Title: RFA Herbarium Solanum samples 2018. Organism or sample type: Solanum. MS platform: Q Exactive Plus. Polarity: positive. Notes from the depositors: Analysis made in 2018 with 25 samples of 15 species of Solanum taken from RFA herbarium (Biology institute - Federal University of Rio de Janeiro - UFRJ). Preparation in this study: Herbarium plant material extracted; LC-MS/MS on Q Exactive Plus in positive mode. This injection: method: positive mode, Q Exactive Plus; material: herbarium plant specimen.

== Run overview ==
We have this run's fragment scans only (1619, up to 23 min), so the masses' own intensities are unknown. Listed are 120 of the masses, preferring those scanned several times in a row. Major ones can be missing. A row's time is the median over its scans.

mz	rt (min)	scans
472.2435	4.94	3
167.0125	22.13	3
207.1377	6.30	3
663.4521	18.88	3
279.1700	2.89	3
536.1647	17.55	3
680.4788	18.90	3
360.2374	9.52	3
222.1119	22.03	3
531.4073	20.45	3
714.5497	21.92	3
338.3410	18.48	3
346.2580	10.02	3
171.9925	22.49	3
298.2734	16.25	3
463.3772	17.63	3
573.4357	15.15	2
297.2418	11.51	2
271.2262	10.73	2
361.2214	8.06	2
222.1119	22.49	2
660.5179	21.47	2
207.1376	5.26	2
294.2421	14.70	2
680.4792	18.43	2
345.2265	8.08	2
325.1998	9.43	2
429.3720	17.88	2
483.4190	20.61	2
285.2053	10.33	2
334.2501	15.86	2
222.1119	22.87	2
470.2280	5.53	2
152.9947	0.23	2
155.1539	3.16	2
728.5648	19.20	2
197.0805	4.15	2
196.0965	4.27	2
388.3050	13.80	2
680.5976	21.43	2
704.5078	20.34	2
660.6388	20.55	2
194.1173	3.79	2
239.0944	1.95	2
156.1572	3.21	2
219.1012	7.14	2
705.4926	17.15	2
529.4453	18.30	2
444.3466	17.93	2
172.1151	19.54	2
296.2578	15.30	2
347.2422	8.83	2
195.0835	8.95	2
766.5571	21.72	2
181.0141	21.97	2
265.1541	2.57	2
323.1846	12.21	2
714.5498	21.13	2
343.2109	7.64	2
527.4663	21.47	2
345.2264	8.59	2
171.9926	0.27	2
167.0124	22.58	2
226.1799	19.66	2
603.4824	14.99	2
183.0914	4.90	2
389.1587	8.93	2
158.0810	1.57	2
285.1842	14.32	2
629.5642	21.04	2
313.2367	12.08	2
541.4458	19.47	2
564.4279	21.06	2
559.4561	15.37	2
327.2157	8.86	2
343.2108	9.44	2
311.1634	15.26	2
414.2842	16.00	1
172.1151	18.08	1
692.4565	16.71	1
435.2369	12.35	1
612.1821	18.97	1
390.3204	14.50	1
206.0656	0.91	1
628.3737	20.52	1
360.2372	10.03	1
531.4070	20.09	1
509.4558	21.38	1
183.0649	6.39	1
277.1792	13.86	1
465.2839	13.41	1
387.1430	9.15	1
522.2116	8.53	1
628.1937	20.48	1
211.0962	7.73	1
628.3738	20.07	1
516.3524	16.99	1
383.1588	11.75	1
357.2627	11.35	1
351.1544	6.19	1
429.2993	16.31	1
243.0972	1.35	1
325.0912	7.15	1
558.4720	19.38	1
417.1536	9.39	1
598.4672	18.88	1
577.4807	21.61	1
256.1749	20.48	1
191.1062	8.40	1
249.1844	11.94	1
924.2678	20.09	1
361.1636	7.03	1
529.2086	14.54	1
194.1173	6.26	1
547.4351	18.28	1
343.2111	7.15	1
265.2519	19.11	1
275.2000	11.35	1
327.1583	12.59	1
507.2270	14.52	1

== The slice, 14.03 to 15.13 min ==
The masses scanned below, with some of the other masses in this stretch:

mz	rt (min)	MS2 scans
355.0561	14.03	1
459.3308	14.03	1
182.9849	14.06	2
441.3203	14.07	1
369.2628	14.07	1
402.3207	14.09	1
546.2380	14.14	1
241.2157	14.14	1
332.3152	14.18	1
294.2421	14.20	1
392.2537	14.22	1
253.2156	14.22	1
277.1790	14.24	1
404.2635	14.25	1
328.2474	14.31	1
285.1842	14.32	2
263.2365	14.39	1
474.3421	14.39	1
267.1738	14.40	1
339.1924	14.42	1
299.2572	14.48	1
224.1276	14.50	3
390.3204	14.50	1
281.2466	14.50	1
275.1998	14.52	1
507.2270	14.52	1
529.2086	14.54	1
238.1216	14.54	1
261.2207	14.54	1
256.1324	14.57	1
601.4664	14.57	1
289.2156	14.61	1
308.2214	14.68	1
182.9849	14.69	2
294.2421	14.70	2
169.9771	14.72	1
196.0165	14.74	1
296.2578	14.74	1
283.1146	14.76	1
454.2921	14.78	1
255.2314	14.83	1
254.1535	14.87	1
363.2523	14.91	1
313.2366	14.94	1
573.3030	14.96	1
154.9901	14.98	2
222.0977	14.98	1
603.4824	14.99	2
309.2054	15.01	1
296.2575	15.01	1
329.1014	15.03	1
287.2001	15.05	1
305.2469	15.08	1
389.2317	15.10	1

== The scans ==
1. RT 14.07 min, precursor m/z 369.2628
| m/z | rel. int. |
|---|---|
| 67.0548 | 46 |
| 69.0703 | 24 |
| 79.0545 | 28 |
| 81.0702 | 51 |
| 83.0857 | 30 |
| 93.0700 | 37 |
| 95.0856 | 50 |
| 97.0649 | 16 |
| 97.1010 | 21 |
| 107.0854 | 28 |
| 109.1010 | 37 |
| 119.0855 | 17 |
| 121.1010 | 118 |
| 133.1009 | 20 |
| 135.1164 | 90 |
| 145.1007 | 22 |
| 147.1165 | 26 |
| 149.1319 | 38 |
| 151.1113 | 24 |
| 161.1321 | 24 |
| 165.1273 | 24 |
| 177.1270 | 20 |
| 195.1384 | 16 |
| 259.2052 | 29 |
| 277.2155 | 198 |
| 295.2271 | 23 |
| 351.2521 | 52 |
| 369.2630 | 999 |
Tentatively the lipid MG 18:2;O2 (C21H38O6, [M+H-H2O]+).
Peak formulas, by exact mass: 369.2630 = C21H37O5+ (precursor) | 351.2521 = C21H35O4+ loss of H2O | 295.2271 = C18H31O3+ loss of C3H6O2 | 277.2155 = C18H29O2+ loss of C3H8O3 | 259.2052 = C18H27O+ | 195.1384 = C12H19O2+ | 177.1270 = C12H17O+ | 165.1273 = C11H17O+ | 161.1321 = C12H17+ | 151.1113 = C10H15O+ | 149.1319 = C11H17+ | 147.1165 = C11H15+ | 145.1007 = C11H13+ | 135.1164 = C10H15+ | 133.1009 = C10H13+ | 121.1010 = C9H13+ | 119.0855 = C9H11+ | 109.1010 = C8H13+ | 107.0854 = C8H11+ | 97.1010 = C7H13+ | 97.0649 = C6H9O+ | 95.0856 = C7H11+ | 93.0700 = C7H9+ | 83.0857 = C6H11+ | 81.0702 = C6H9+ | 79.0545 = C6H7+ | 69.0703 = C5H9+ | 67.0548 = C5H7+

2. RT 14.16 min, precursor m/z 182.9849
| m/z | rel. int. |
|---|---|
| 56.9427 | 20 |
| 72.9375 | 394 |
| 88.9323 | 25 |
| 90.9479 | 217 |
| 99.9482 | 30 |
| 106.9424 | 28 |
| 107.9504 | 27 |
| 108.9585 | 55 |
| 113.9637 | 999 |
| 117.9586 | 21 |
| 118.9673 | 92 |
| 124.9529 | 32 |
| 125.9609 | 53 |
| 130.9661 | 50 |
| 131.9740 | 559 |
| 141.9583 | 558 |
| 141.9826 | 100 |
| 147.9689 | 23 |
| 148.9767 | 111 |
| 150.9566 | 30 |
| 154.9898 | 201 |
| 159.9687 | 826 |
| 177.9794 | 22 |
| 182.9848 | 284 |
Reads as inorganic or metal-containing ion.

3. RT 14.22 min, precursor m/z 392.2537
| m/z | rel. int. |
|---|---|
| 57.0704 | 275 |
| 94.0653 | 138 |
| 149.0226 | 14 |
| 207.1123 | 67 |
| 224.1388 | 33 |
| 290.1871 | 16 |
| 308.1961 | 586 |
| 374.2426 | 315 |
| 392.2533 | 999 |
Likely formula C21H33N3O4 ([M+H]+, ion C21H34N3O4+).
Peak formulas, by exact mass: 392.2533 = C21H34N3O4+ (precursor) | 374.2426 = C21H32N3O3+ loss of H2O | 308.1961 = C16H26N3O3+ loss of C5H8O | 224.1388 = C11H18N3O2+ | 207.1123 = C11H15N2O2+ | 94.0653 = C6H8N+ | 57.0704 = C4H9+
Candidates for C21H33N3O4 [M+H]+, with the chance of each: 0.19 CC(C)(C)C(=O)Nc1cc(NC(=O)C(C)(C)C)c(O)c(NC(=O)C(C)(C)C)c1 (in silico) | 0.81 none of these

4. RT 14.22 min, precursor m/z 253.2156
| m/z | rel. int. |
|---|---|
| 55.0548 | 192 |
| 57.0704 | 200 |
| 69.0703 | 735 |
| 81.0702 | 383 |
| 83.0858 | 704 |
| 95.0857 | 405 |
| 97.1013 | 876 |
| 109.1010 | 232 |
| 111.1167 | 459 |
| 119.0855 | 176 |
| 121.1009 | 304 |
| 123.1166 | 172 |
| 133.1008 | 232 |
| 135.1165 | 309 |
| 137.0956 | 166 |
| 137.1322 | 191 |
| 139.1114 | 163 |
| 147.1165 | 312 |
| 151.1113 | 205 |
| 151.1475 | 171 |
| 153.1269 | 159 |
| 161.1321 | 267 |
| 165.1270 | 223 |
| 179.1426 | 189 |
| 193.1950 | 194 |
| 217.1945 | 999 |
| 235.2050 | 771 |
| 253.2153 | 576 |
Tentatively the lipid FA 16:1;O (C16H30O3, [M+H-H2O]+).
Peak formulas, by exact mass: 253.2153 = C16H29O2+ (precursor) | 235.2050 = C16H27O+ loss of H2O | 217.1945 = C16H25+ loss of 2 H2O | 193.1950 = C14H25+ loss of C2H4O2 | 179.1426 = C12H19O+ loss of C4H10O | 165.1270 = C11H17O+ loss of C5H12O | 153.1269 = C10H17O+ | 151.1475 = C11H19+ | 151.1113 = C10H15O+ | 139.1114 = C9H15O+ | 137.1322 = C10H17+ | 137.0956 = C9H13O+ | 135.1165 = C10H15+ | 133.1008 = C10H13+ | 123.1166 = C9H15+ | 121.1009 = C9H13+ | 119.0855 = C9H11+ | 111.1167 = C8H15+ | 109.1010 = C8H13+ | 97.1013 = C7H13+ | 95.0857 = C7H11+ | 83.0858 = C6H11+ | 81.0702 = C6H9+ | 69.0703 = C5H9+ | 57.0704 = C4H9+ | 55.0548 = C4H7+

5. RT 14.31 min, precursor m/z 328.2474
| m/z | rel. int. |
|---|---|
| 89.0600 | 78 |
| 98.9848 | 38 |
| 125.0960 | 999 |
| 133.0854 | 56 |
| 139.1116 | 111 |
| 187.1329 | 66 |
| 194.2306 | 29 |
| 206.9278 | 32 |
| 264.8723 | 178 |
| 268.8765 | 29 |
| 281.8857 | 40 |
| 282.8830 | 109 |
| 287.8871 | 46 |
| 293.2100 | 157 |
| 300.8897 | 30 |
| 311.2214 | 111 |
Best ion formula, uncertain: C18H34NO4+.
Peak formulas, by exact mass: 311.2214 = C18H31O4+ loss of NH3 | 293.2100 = C18H29O3+ loss of H2O + NH3 | 187.1329 = C10H19O3+ | 139.1116 = C9H15O+ | 125.0960 = C8H13O+

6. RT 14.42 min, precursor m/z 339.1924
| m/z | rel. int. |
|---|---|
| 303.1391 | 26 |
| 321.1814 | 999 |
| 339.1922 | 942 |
Likely formula C20H28O3 ([M+Na]+, ion C20H28NaO3+). Class: Prenol lipids.
Peak formulas, by exact mass: 339.1922 = C20H28NaO3+ (precursor) | 321.1814 = C20H26NaO2+ loss of H2O
Candidates for C20H28O3 [M+Na]+, with the chance of each: 0.48 CC(C)(O)c1ccc2c(c1)CCC1C(C)(C(=O)O)CCCC21C | 0.06 CC(C)c1ccc2c(c1)C(O)CC1C(C)(C(=O)O)CCCC21C | 0.46 none of these

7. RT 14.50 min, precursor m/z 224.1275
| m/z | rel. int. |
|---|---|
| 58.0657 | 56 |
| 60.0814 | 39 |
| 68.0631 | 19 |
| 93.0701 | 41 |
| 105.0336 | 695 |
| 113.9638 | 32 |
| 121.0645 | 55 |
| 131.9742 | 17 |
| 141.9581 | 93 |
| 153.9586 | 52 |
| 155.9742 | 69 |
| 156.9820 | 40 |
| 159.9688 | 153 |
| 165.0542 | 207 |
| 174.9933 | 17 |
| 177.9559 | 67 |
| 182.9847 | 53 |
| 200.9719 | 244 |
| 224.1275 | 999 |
Best ion formula, uncertain: C12H18NO3+. The call may need more than this one scan.
Peak formulas, by exact mass: 224.1275 = C12H18NO3+ (precursor) | 165.0542 = C9H9O3+ loss of C3H9N | 121.0645 = C8H9O+ | 105.0336 = C7H5O+ | 93.0701 = C7H9+ | 60.0814 = C3H10N+ | 58.0657 = C3H8N+

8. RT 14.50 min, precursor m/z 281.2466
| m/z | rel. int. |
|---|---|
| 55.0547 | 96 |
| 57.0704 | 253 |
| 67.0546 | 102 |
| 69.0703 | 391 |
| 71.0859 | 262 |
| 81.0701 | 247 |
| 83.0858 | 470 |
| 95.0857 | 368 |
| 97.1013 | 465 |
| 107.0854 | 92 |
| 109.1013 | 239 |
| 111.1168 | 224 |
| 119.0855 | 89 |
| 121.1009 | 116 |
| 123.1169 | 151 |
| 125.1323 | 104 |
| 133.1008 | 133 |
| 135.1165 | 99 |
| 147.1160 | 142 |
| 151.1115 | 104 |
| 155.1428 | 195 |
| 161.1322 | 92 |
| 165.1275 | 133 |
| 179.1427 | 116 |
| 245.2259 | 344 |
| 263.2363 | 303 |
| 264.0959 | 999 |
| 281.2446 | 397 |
Ion formula C18H33O2+; adduct and structure open. Class: Fatty Acyls.
Peak formulas, by exact mass: 281.2446 = C18H33O2+ (precursor) | 263.2363 = C18H31O+ loss of H2O | 245.2259 = C18H29+ loss of 2 H2O | 179.1427 = C12H19O+ | 165.1275 = C11H17O+ | 155.1428 = C10H19O+ | 151.1115 = C10H15O+ | 147.1160 = C11H15+ | 135.1165 = C10H15+ | 133.1008 = C10H13+ | 125.1323 = C9H17+ | 123.1169 = C9H15+ | 121.1009 = C9H13+ | 119.0855 = C9H11+ | 111.1168 = C8H15+ | 109.1013 = C8H13+ | 107.0854 = C8H11+ | 97.1013 = C7H13+ | 95.0857 = C7H11+ | 83.0858 = C6H11+ | 81.0701 = C6H9+ | 71.0859 = C5H11+ | 69.0703 = C5H9+ | 67.0546 = C5H7+ | 57.0704 = C4H9+ | 55.0547 = C4H7+

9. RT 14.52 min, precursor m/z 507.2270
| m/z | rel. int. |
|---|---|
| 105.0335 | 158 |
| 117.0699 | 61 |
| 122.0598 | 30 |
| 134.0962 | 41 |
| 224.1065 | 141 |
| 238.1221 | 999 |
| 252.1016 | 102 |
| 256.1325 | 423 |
[M+H]+ of Asperphenamate (C32H30N2O4); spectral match. O=C(NC(COC(=O)C(Cc1ccccc1)NC(=O)c1ccccc1)Cc1ccccc1)c1ccccc1. Belongs to Organic acids and derivatives / Carboxylic acids and derivatives.
Peak formulas, by exact mass: 256.1325 = C16H18NO2+ | 252.1016 = C16H14NO2+ | 238.1221 = C16H16NO+ (*CC(Cc1ccccc1)NC(=O)c1ccccc1) | 224.1065 = C15H14NO+ (*C(Cc1ccccc1)NC(=O)c1ccccc1) | 134.0962 = C9H12N+ | 117.0699 = C9H9+ | 105.0335 = C7H5O+ benzoyl

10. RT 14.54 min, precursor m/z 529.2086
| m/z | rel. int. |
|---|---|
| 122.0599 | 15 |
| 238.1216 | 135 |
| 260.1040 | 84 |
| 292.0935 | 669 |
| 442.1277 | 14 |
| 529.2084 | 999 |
Elutes with scan 9, and together they fit one molecule, C32H30N2O4, as [M+H]+ there and [M+Na]+ here. [M+Na]+ of C32H30N2O4; best candidate, uncertain: Asperphenamate, O=C(NC(COC(=O)C(Cc1ccccc1)NC(=O)c1ccccc1)Cc1ccccc1)c1ccccc1. Class: Carboxylic acids and derivatives.
Peak formulas, by exact mass: 529.2084 = C32H30N2NaO4+ (precursor) | 292.0935 = C16H15NNaO3+ | 260.1040 = C16H15NNaO+ | 238.1216 = C16H16NO+
Candidates for C32H30N2O4 [M+Na]+, with the chance of each: 0.67 Asperphenamate, O=C(NC(COC(=O)C(Cc1ccccc1)NC(=O)c1ccccc1)Cc1ccccc1)c1ccccc1 | 0.04 Aurantiamide benzoate, O=C(NC(Cc1ccccc1)C(=O)NC(COC(=O)c1ccccc1)Cc1ccccc1)c1ccccc1 | 0.29 none of these

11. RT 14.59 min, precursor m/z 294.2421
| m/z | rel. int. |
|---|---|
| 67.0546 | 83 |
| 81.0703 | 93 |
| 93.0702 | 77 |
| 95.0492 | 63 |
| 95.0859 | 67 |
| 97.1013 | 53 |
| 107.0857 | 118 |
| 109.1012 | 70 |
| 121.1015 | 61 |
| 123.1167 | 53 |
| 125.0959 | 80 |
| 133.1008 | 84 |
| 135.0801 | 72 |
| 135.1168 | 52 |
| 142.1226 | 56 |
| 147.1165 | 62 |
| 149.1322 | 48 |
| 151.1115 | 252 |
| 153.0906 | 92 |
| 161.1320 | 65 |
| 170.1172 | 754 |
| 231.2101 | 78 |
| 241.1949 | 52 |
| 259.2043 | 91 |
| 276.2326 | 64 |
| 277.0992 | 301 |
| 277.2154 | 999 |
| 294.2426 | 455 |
Tentatively the lipid FA 18:3;O amide (C18H31NO2, [M+H]+).
Peak formulas, by exact mass: 294.2426 = C18H32NO2+ (precursor) | 277.2154 = C18H29O2+ loss of NH3 | 276.2326 = C18H30NO+ loss of H2O | 241.1949 = C18H25+ loss of 2 H2O + NH3 | 231.2101 = C17H27+ loss of CH5NO2 | 170.1172 = C9H16NO2+ | 161.1320 = C12H17+ | 153.0906 = C9H13O2+ | 151.1115 = C10H15O+ | 149.1322 = C11H17+ | 147.1165 = C11H15+ | 142.1226 = C8H16NO+ | 135.1168 = C10H15+ | 135.0801 = C9H11O+ | 133.1008 = C10H13+ | 125.0959 = C8H13O+ | 123.1167 = C9H15+ | 121.1015 = C9H13+ | 109.1012 = C8H13+ | 107.0857 = C8H11+ | 97.1013 = C7H13+ | 95.0859 = C7H11+ | 95.0492 = C6H7O+ | 93.0702 = C7H9+ | 81.0703 = C6H9+ | 67.0546 = C5H7+

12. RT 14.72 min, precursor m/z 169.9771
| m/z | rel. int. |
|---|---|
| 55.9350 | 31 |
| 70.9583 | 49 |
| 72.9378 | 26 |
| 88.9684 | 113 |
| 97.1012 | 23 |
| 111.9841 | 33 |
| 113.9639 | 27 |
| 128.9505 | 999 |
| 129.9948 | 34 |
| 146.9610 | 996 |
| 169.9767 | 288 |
Reads as inorganic or metal-containing ion.

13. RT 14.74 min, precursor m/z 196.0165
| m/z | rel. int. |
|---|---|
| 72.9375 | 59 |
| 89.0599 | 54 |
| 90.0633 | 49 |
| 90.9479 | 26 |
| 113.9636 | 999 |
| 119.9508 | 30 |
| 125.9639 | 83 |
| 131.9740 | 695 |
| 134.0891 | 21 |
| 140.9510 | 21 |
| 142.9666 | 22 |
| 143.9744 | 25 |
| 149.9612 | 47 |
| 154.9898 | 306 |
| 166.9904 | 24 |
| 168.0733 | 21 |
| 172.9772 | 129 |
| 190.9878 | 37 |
Reads as inorganic or metal-containing ion.

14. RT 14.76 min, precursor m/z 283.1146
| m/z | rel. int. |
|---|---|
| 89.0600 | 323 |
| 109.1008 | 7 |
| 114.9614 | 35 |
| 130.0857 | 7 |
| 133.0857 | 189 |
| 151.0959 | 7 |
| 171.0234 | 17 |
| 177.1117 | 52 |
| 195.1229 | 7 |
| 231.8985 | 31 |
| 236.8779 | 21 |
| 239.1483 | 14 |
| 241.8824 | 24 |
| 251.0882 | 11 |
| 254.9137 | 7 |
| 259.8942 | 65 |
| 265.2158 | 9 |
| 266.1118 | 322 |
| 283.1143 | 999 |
Best ion formula, uncertain: C12H20NaO6+. The call may need more than this one scan.
Peak formulas, by exact mass: 283.1143 = C12H20NaO6+ (precursor) | 177.1117 = C8H17O4+ | 133.0857 = C6H13O3+ | 89.0600 = C4H9O2+

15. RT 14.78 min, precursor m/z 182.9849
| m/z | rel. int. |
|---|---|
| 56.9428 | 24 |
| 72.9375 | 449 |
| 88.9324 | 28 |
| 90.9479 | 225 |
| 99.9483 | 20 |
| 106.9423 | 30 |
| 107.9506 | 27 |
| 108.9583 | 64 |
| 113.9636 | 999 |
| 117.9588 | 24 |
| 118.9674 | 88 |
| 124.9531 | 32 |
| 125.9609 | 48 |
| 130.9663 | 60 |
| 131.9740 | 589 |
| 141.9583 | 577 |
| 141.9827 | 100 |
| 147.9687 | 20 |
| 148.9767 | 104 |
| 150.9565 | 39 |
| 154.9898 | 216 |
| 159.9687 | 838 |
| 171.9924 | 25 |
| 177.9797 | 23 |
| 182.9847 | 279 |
Reads as inorganic or metal-containing ion.

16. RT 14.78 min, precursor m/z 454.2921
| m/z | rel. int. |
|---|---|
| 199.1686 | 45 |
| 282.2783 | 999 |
Likely formula C21H44NO7P ([M+H]+, ion C21H45NO7P+). Class: Glycerophospholipids.
Peak formulas, by exact mass: 282.2783 = C18H36NO+ | 199.1686 = C12H23O2+
Candidates for C21H44NO7P [M+H]+, with the chance of each: 0.38 GPNAE 16:0, CCCCCCCCCCCCCCCC(=O)NCCOP(=O)(O)OCC(O)CO | 0.62 none of these

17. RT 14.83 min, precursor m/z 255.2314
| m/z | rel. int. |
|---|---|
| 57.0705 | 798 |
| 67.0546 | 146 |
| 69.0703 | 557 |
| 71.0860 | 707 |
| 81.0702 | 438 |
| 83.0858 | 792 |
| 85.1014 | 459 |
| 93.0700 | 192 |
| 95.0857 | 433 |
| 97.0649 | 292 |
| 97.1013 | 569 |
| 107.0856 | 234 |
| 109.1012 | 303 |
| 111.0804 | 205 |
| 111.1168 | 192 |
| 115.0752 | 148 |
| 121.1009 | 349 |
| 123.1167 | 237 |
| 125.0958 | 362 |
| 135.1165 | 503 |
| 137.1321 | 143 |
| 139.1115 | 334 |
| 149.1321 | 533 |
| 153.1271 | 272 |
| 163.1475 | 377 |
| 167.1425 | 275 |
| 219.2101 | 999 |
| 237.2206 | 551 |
Ion formula C16H31O2+; adduct and structure open. Class: Fatty Acyls.
Peak formulas, by exact mass: 237.2206 = C16H29O+ loss of H2O | 219.2101 = C16H27+ loss of 2 H2O | 167.1425 = C11H19O+ loss of C5H12O | 153.1271 = C10H17O+ | 139.1115 = C9H15O+ | 137.1321 = C10H17+ | 135.1165 = C10H15+ | 125.0958 = C8H13O+ | 123.1167 = C9H15+ | 121.1009 = C9H13+ | 115.0752 = C6H11O2+ | 111.1168 = C8H15+ | 111.0804 = C7H11O+ | 109.1012 = C8H13+ | 107.0856 = C8H11+ | 97.1013 = C7H13+ | 97.0649 = C6H9O+ | 95.0857 = C7H11+ | 93.0700 = C7H9+ | 85.1014 = C6H13+ | 83.0858 = C6H11+ | 81.0702 = C6H9+ | 71.0860 = C5H11+ | 69.0703 = C5H9+ | 67.0546 = C5H7+ | 57.0705 = C4H9+

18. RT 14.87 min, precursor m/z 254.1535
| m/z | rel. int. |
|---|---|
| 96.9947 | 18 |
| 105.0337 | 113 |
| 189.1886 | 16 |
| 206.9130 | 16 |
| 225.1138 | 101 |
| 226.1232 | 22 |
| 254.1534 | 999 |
[M+H]+ of C17H19NO; best candidate, uncertain: [4-(diethylamino)phenyl]-phenylmethanone, CCN(CC)c1ccc(C(=O)c2ccccc2)cc1. Class: Benzene and substituted derivatives.
Peak formulas, by exact mass: 254.1534 = C17H20NO+ (precursor) | 226.1232 = C15H16NO+ loss of C2H4 | 225.1138 = C15H15NO+• | 105.0337 = C7H5O+
Candidates for C17H19NO [M+H]+, with the chance of each: 0.58 [4-(diethylamino)phenyl]-phenylmethanone, CCN(CC)c1ccc(C(=O)c2ccccc2)cc1 | 0.42 none of these

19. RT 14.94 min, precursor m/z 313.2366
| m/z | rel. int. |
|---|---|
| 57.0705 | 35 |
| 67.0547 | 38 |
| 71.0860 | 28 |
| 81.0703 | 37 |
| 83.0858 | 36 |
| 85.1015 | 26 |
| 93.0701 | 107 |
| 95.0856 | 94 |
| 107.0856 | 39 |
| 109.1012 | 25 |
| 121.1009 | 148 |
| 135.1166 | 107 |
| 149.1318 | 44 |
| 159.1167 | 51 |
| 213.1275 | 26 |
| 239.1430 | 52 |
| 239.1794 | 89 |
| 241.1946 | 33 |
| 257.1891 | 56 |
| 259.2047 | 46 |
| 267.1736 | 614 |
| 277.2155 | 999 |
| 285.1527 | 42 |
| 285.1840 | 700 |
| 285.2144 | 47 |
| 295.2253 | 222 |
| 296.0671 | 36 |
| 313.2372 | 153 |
Ion formula C18H33O4+; adduct and structure open.

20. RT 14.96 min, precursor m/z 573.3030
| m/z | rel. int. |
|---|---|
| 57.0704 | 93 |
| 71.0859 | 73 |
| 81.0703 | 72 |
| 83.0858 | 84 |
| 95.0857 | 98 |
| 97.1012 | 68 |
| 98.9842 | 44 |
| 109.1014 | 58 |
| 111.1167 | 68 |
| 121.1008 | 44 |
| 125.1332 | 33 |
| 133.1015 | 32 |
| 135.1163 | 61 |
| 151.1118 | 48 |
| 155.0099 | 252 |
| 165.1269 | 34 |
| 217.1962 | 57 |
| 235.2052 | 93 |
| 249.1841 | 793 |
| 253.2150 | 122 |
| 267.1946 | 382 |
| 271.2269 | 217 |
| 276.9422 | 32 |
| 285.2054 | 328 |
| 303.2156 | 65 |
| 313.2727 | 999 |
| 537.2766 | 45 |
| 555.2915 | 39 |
Tentatively the lipid LPI 16:0 (C25H49O12P, [M+H]+). This scan alone may not settle the call.
Peak formulas, by exact mass: 313.2727 = C19H37O3+ | 303.2156 = C16H31O5+ | 285.2054 = C16H29O4+ | 271.2269 = C16H31O3+ | 267.1946 = C16H27O3+ | 253.2150 = C16H29O2+ | 249.1841 = C16H25O2+ | 235.2052 = C16H27O+ | 155.0099 = C3H8O5P+ | 151.1118 = C10H15O+ | 135.1163 = C10H15+ | 121.1008 = C9H13+ | 111.1167 = C8H15+ | 109.1014 = C8H13+ | 98.9842 = H4O4P+ | 97.1012 = C7H13+ | 95.0857 = C7H11+ | 83.0858 = C6H11+ | 81.0703 = C6H9+ | 71.0859 = C5H11+ | 57.0704 = C4H9+

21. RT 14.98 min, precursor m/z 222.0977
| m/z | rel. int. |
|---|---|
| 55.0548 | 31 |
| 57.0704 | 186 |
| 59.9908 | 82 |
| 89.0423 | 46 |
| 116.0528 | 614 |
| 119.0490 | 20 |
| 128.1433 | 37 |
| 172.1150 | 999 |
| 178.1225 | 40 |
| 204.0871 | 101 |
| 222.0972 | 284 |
[M+H]+ of C9H19NOS2; best candidate, uncertain: hydroxy N,N-dibutylcarbamodithioate, CCCCN(CCCC)C(=S)SO. Class: Organonitrogen compounds.
Peak formulas, by exact mass: 222.0972 = C9H20NOS2+ (precursor) | 204.0871 = C9H18NS2+ loss of H2O | 172.1150 = C9H18NS+ loss of H2OS | 116.0528 = C5H10NS+ | 89.0423 = C4H9S+ | 59.9908 = CH2NS+ | 57.0704 = C4H9+
Candidates for C9H19NOS2 [M+H]+, with the chance of each: 0.60 hydroxy N,N-dibutylcarbamodithioate, CCCCN(CCCC)C(=S)SO | 0.40 none of these

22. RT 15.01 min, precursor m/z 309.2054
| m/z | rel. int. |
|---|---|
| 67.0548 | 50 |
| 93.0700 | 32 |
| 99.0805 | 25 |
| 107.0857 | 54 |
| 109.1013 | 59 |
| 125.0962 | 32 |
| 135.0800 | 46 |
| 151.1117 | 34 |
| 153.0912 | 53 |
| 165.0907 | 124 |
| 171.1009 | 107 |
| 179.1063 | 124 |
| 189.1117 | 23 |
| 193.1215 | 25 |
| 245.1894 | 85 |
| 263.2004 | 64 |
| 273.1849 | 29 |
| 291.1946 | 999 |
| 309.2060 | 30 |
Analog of FA 18:3;O2; mass difference -2.0157, -H2. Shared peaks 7, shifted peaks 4. Ion C18H29O4+, neutral C18H28O4. Treat the relationship as a lead only.
Peak formulas, by exact mass: 309.2060 = C18H29O4+ (precursor) | 291.1946 = C18H27O3+ loss of H2O | 273.1849 = C18H25O2+ loss of 2 H2O | 263.2004 = C17H27O2+ loss of CH2O2 | 245.1894 = C17H25O+ loss of CH2O2 + H2O | 189.1117 = C9H17O4+ | 151.1117 = C10H15O+ | 135.0800 = C9H11O+ | 125.0962 = C8H13O+ | 109.1013 = C8H13+ | 107.0857 = C8H11+ | 99.0805 = C6H11O+ | 93.0700 = C7H9+

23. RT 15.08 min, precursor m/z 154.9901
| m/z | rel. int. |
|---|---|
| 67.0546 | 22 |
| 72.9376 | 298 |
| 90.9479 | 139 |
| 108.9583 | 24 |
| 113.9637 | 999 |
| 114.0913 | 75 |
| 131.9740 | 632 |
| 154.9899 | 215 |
Reads as inorganic or metal-containing ion.

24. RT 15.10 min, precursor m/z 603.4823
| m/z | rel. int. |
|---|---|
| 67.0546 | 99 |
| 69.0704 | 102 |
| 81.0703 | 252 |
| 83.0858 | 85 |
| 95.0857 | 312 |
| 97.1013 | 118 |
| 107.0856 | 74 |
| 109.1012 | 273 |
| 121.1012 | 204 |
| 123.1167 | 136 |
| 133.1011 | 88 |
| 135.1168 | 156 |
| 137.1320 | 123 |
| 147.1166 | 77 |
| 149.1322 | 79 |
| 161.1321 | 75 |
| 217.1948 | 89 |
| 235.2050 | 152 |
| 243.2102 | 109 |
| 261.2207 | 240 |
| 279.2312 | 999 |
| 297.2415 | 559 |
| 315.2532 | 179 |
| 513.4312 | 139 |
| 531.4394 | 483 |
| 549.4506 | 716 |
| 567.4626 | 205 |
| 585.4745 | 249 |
Likely formula C34H66O8 ([M+H]+, ion C34H67O8+).
Peak formulas, by exact mass: 567.4626 = C34H63O6+ loss of 2 H2O | 549.4506 = C34H61O5+ loss of 3 H2O | 531.4394 = C34H59O4+ | 513.4312 = C34H57O3+ | 315.2532 = C18H35O4+ | 297.2415 = C18H33O3+ | 279.2312 = C18H31O2+ | 261.2207 = C18H29O+ | 243.2102 = C18H27+ | 235.2050 = C16H27O+ | 217.1948 = C16H25+ | 161.1321 = C12H17+ | 149.1322 = C11H17+ | 147.1166 = C11H15+ | 137.1320 = C10H17+ | 135.1168 = C10H15+ | 133.1011 = C10H13+ | 123.1167 = C9H15+ | 121.1012 = C9H13+ | 109.1012 = C8H13+ | 107.0856 = C8H11+ | 97.1013 = C7H13+ | 95.0857 = C7H11+ | 83.0858 = C6H11+ | 81.0703 = C6H9+ | 69.0704 = C5H9+ | 67.0546 = C5H7+

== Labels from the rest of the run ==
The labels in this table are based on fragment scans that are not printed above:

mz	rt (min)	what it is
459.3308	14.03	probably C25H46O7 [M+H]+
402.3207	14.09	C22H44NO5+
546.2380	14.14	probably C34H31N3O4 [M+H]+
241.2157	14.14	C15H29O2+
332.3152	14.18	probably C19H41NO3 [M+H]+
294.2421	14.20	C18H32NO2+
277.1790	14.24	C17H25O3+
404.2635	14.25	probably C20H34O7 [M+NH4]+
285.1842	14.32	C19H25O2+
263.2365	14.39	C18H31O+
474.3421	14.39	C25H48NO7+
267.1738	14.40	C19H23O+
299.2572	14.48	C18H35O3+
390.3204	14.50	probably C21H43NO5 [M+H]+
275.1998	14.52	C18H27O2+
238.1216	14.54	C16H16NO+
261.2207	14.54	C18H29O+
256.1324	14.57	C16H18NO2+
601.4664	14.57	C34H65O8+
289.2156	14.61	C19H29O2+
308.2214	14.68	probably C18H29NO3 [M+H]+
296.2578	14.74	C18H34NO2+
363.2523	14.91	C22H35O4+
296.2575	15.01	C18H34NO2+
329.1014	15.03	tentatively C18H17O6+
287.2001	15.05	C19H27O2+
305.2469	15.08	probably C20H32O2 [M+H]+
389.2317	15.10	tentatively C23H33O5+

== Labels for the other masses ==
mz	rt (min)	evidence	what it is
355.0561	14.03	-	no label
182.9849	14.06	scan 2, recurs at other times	probably an inorganic or metal-containing ion (perhaps background, or a peak's tail)
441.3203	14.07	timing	probably [M+H-H2O]+ of the molecule that gives 459.3308 (C25H46O7)
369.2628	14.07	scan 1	tentatively MG 18:2;O2, C21H38O6 [M+H-H2O]+
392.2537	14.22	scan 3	probably C21H33N3O4 [M+H]+
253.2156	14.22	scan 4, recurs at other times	tentatively FA 16:1;O, C16H30O3 [M+H-H2O]+ (perhaps background, or a peak's tail)
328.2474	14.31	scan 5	tentatively C18H34NO4+
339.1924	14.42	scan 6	probably C20H28O3 [M+Na]+
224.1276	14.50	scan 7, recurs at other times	tentatively C12H18NO3+ (perhaps background, or a peak's tail)
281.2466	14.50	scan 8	C18H33O2+
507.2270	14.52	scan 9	putatively Asperphenamate, C32H30N2O4 [M+H]+
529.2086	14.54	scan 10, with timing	probably [M+Na]+ of the molecule that gives 507.2270 (putatively Asperphenamate)
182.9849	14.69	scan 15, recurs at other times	probably an inorganic or metal-containing ion (perhaps background, or a peak's tail)
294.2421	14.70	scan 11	tentatively FA 18:3;O amide, C18H31NO2 [M+H]+
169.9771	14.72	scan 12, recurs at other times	probably an inorganic or metal-containing ion (perhaps background, or a peak's tail)
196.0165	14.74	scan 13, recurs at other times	probably an inorganic or metal-containing ion (perhaps background, or a peak's tail)
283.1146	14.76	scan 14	tentatively C12H20NaO6+
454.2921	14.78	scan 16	probably C21H44NO7P [M+H]+
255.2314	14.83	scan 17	C16H31O2+
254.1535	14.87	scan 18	tentatively [4-(diethylamino)phenyl]-phenylmethanone, C17H19NO [M+H]+, usually a lab contaminant
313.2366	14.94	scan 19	probably C18H33O4+
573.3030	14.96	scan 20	tentatively LPI 16:0, C25H49O12P [M+H]+
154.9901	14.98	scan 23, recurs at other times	probably an inorganic or metal-containing ion (perhaps background, or a peak's tail)
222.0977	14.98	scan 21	tentatively hydroxy N,N-dibutylcarbamodithioate, C9H19NOS2 [M+H]+, usually a lab contaminant
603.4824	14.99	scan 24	probably C34H66O8 [M+H]+
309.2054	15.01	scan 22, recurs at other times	C18H29O4+ (perhaps background, or a peak's tail)

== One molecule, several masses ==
- At 14.03 min, 2 masses probably come from one molecule, C25H46O7: 459.3308 [M+H]+ and 441.3203 [M+H-H2O]+.
- At 14.52 min, 2 masses probably come from one molecule, putatively Asperphenamate (C32H30N2O4): 507.2270 [M+H]+ and 529.2086 [M+Na]+.